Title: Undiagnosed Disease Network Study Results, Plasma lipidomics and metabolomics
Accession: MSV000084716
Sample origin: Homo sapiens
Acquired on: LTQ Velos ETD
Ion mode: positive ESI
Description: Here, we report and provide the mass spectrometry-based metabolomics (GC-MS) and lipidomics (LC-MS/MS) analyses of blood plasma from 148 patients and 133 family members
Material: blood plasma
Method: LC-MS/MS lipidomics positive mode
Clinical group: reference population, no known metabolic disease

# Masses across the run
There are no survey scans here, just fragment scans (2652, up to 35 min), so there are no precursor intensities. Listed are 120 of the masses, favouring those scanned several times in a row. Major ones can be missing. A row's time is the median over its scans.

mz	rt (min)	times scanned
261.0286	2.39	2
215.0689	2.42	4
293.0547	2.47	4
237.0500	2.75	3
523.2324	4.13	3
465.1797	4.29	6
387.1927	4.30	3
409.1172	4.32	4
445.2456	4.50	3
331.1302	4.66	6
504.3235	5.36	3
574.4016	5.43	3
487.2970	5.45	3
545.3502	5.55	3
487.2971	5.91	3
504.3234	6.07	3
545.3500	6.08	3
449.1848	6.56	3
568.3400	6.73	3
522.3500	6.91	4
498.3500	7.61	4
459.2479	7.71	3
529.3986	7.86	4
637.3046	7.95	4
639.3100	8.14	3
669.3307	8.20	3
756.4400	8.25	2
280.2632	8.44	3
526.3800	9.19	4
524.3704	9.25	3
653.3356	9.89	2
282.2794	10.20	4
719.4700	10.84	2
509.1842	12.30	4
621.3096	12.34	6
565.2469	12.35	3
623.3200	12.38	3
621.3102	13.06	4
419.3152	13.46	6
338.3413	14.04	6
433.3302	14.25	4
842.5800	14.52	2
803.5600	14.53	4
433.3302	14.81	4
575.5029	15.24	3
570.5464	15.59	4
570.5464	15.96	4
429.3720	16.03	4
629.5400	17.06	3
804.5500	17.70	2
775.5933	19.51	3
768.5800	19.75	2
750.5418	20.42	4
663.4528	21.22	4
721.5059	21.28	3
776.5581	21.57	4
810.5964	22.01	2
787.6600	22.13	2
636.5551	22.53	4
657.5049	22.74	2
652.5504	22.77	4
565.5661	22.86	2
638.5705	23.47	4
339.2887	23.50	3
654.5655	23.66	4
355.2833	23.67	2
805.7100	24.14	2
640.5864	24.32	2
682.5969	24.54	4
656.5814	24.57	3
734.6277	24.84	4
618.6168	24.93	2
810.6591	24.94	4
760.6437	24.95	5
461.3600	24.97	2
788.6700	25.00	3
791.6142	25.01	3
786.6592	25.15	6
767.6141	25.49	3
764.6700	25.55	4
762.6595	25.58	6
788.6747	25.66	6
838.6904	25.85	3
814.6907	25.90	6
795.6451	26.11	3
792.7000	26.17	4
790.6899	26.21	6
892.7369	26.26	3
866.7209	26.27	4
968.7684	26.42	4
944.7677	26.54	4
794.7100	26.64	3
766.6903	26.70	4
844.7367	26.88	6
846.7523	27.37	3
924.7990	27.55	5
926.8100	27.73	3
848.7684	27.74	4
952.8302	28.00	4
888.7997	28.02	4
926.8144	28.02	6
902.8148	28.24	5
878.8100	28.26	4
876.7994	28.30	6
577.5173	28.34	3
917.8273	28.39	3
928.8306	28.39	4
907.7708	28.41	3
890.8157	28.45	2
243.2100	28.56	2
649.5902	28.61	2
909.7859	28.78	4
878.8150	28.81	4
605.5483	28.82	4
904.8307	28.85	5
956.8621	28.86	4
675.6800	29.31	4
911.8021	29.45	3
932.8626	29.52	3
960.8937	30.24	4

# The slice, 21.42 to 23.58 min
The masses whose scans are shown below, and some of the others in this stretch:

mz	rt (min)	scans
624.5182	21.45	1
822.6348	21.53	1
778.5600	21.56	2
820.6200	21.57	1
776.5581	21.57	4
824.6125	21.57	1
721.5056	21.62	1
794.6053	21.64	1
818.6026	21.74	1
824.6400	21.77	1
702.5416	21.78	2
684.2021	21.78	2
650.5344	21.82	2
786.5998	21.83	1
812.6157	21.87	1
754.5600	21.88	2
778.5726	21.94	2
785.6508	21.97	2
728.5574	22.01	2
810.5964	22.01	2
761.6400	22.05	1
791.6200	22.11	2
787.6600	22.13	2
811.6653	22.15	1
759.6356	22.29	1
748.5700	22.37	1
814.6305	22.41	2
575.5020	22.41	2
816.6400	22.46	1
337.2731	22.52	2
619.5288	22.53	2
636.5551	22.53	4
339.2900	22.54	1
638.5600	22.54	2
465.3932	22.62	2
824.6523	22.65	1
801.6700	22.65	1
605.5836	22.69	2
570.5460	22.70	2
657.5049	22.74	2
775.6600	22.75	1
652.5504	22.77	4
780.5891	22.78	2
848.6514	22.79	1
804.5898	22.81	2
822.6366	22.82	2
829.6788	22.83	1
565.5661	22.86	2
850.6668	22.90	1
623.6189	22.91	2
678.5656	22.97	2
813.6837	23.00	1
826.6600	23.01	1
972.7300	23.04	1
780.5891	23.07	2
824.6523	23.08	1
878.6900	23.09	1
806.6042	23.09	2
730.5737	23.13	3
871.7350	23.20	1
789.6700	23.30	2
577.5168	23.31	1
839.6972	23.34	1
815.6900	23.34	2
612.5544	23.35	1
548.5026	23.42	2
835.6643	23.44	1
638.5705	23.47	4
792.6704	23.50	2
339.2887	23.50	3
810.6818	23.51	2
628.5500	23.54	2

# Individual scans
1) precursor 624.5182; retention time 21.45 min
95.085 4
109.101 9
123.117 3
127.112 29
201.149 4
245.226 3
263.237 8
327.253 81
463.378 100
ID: triacylglycerol; TG 34:2; C37H66O6; [M+NH4]+. Sum composition; the individual chains are not resolved.
Peak assignments:
  463.378: C29H51O4+
  327.253: C19H35O4+
  263.237: C18H31O+
  127.112: C8H15O+
  109.101: C8H13+

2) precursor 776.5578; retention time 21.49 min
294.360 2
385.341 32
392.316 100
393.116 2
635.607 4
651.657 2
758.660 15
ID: A weak lead: PE 40:5, C45H80NO8P, [M+H-H2O]+.
Peak assignments:
  392.316: C24H42NO3+

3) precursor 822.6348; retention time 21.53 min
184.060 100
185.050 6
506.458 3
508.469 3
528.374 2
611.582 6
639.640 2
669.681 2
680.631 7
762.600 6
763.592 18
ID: Ion C48H89NO7P+, likely [M+H]+ of C48H88NO7P; structure open. This scan alone may not settle the call.
Peak assignments:
  184.060: C8H10NO4+

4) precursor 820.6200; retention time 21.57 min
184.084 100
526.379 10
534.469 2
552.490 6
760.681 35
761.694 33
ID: Best ion formula, uncertain: C48H87NO7P+. Some main peaks are unassigned, so the spectrum may be mixed.

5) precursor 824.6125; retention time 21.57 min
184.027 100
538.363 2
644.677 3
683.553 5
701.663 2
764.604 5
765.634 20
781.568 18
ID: The ion is C47H87NO8P+. This scan alone may not settle the call. Some main peaks are unassigned, so the spectrum may be mixed.

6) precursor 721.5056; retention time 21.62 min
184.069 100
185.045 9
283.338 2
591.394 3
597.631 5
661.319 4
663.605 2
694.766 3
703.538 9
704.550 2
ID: Best ion formula, uncertain: C38H73O12+. This scan alone may not settle the call. Some main peaks are unassigned, so the spectrum may be mixed.

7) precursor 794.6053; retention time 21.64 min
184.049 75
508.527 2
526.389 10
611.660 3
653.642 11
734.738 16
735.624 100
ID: Best ion formula, uncertain: C46H85NO7P+. This scan alone may not settle the call. Some main peaks are unassigned, so the spectrum may be mixed.

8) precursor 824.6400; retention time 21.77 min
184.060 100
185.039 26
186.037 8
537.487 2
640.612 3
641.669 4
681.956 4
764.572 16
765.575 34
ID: A weak lead: PC O-40:5, C48H88NO7P, [M+H]+. What was isolated is the M+2 isotope of that ion.

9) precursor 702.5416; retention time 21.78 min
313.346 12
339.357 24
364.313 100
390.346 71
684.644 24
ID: Best ion formula, uncertain: C39H77NO7P+. This scan alone may not settle the call.

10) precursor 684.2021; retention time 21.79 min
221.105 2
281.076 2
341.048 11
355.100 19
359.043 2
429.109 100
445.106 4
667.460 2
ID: Reads as siloxane background ion. This scan alone may not settle the call.

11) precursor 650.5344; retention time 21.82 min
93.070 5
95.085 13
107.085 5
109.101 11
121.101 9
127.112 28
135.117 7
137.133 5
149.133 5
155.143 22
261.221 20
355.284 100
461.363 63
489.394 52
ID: [M+NH4]+ of TG 36:3, C39H68O6 (rule-based lipid annotation). Sum composition; the individual chains are not resolved.
Peak assignments:
  489.394: C31H53O4+
  461.363: C29H49O4+
  355.284: C21H39O4+
  261.221: C18H29O+
  155.143: C10H19O+
  149.133: C11H17+
  137.133: C10H17+
  135.117: C10H15+
  127.112: C8H15O+
  121.101: C9H13+
  109.101: C8H13+
  107.085: C8H11+
  95.085: C7H11+
  93.070: C7H9+

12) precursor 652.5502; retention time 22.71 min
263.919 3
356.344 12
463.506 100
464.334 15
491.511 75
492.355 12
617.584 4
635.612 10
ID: The ion is C39H74NO6+. This scan alone may not settle the call.

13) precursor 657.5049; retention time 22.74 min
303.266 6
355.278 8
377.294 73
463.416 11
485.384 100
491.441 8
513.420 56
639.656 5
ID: The ion is C39H70NaO6+. This scan alone may not settle the call.

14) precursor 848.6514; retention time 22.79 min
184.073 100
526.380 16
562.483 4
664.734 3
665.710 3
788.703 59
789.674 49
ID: [M+H]+ of PC O-42:6, C50H90NO7P (rule-based lipid annotation).
Peak assignments:
  562.483: C35H64NO4+
  526.380: C30H55O5P+•
  184.073: C5H15NO4P+

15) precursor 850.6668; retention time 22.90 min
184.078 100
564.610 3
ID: The ion is C50H93NO7P+. Some main peaks are unassigned, so the spectrum may be mixed.

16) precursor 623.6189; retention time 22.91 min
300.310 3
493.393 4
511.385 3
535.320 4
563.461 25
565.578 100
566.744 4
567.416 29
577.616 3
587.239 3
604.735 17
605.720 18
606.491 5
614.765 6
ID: Reads as inorganic or metal-containing ion. This scan alone may not settle the call.

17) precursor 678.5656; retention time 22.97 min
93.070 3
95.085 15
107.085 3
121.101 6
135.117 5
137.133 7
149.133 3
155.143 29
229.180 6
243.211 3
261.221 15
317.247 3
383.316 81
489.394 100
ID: Lipid: TG 38:3 (C41H72O6, [M+NH4]+).
Peak assignments:
  489.394: C31H53O4+
  383.316: C23H43O4+
  261.221: C18H29O+
  229.180: C13H25O3+
  155.143: C10H19O+
  137.133: C10H17+
  135.117: C10H15+
  121.101: C9H13+
  95.085: C7H11+

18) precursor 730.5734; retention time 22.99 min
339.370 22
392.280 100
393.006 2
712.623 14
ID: Best ion formula, uncertain: C41H81NO7P+. Class: Glycerophospholipids.
Peak assignments:
  392.280: C23H38NO4+

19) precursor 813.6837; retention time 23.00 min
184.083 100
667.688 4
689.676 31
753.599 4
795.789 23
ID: Best ion formula, uncertain: C47H94N2O6P+. This scan alone may not settle the call.

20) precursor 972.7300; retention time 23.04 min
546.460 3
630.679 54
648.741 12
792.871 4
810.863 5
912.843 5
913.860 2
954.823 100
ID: The ion is C54H102NO13+. This scan alone may not settle the call. Some main peaks are unassigned, so the spectrum may be mixed.

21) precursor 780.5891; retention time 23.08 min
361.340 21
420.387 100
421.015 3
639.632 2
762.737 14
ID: The ion is C45H83NO7P+. Class: Glycerophospholipids. This scan alone may not settle the call.

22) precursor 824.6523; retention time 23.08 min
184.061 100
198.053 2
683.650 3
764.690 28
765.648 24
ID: Ion C48H91NO7P+, likely [M+H-H2O]+ of C48H92NO8P; structure open. This scan alone may not settle the call.
Peak assignments:
  184.061: C8H10NO4+

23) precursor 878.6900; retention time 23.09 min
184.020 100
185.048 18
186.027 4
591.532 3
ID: Best ion formula, uncertain: C52H95NO7P+. What was isolated is the M+2 isotope of that ion.

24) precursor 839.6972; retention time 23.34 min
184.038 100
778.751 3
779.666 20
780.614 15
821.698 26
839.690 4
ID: Ion C49H96N2O6P+, likely [M+H]+ of C49H95N2O6P; structure open. Class: Sphingolipids. This scan alone may not settle the call.
Peak assignments:
  839.690: C49H96N2O6P+ (precursor)
  779.666: C48H92O5P+ (loss of CH4N2O)
  184.038: C11H6NO2+

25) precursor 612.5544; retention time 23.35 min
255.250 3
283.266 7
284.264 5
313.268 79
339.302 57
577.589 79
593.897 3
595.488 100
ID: The ion is C37H74NO5+. Some main peaks are unassigned, so the spectrum may be mixed.

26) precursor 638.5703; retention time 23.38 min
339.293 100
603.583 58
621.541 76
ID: Best ion formula, uncertain: C39H76NO5+.

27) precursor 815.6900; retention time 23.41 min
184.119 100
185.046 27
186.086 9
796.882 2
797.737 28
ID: Best ion formula, uncertain: C47H94N2O6P+. What was isolated is the M+2 isotope of that ion.

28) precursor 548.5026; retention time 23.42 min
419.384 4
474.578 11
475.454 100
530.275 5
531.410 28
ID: The ion is C35H66NO3+. This scan alone may not settle the call.

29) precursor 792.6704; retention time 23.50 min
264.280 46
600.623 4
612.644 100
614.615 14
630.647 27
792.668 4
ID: Ion C48H90NO7+, likely [M+H-H2O]+ of C48H91NO8; structure open.
Peak assignments:
  792.668: C48H90NO7+ (precursor)
  612.644: C43H82N+

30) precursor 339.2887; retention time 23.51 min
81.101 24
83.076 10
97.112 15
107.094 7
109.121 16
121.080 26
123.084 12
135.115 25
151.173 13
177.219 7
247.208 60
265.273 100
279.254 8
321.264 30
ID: The ion is C21H39O3+. This scan alone may not settle the call.

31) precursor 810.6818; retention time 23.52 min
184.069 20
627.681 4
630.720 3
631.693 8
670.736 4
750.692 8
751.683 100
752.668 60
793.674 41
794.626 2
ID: The ion is C48H92NO8+. This scan alone may not settle the call.

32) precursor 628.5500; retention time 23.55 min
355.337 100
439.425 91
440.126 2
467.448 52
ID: The ion is C37H74NO6+. This scan alone may not settle the call.

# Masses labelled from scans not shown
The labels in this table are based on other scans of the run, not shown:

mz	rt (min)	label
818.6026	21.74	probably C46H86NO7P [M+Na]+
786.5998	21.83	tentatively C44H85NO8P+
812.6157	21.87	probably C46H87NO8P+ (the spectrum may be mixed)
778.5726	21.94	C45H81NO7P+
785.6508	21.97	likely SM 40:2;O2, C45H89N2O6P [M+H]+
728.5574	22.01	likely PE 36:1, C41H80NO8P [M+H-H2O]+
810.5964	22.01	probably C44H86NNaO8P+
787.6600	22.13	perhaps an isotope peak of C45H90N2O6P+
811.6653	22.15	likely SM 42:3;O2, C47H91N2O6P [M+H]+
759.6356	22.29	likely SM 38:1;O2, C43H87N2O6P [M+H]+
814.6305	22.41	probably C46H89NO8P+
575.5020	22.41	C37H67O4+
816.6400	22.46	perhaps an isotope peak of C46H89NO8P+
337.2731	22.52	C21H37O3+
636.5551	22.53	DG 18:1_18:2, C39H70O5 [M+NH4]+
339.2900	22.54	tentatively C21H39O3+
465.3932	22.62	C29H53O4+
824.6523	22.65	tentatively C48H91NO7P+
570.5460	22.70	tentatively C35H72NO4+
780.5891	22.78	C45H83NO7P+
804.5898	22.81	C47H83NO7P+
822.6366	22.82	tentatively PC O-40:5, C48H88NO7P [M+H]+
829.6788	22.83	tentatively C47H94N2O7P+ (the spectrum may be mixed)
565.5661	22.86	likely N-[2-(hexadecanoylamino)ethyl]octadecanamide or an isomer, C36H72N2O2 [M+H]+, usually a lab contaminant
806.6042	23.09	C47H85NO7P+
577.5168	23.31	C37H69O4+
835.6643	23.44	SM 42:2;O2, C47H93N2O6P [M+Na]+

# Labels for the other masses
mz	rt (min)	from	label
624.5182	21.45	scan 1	TG 34:2, C37H66O6 [M+NH4]+
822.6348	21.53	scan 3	probably C48H88NO7P [M+H]+
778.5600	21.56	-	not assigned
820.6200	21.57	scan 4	tentatively C48H87NO7P+ (the spectrum may be mixed)
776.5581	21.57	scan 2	tentatively PE 40:5, C45H80NO8P [M+H-H2O]+
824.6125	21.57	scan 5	probably C47H87NO8P+ (the spectrum may be mixed)
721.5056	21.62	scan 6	tentatively C38H73O12+ (the spectrum may be mixed)
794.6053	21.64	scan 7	tentatively C46H85NO7P+ (the spectrum may be mixed)
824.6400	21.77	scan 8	perhaps an isotope peak of C48H89NO7P+
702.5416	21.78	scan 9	tentatively C39H77NO7P+
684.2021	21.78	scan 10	probably a siloxane background ion
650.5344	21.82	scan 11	TG 36:3, C39H68O6 [M+NH4]+
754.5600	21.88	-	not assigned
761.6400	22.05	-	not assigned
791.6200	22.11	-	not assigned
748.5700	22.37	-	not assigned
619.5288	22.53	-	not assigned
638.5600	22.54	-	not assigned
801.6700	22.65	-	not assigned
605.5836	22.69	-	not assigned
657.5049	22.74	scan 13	probably C39H70NaO6+
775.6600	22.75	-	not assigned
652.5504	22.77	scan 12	probably C39H74NO6+
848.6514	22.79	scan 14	PC O-42:6, C50H90NO7P [M+H]+
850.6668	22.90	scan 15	probably C50H93NO7P+ (the spectrum may be mixed)
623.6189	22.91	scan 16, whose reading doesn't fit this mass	not assigned
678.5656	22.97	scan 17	TG 38:3, C41H72O6 [M+NH4]+
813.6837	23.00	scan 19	tentatively C47H94N2O6P+
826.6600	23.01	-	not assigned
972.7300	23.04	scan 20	probably C54H102NO13+ (the spectrum may be mixed)
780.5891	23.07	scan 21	probably C45H83NO7P+
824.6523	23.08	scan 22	probably C48H92NO8P [M+H-H2O]+
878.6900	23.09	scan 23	perhaps an isotope peak of C52H95NO7P+
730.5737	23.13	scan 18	tentatively C41H81NO7P+
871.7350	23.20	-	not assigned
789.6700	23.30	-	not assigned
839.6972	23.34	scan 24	probably C49H95N2O6P [M+H]+
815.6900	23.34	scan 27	perhaps an isotope peak of C47H94N2O6P+
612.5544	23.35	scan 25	probably C37H74NO5+ (the spectrum may be mixed)
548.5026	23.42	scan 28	probably C35H66NO3+
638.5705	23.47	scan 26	tentatively C39H76NO5+
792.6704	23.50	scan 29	probably C48H91NO8 [M+H-H2O]+
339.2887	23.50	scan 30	probably C21H39O3+
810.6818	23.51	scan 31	probably C48H92NO8+
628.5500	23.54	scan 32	probably C37H74NO6+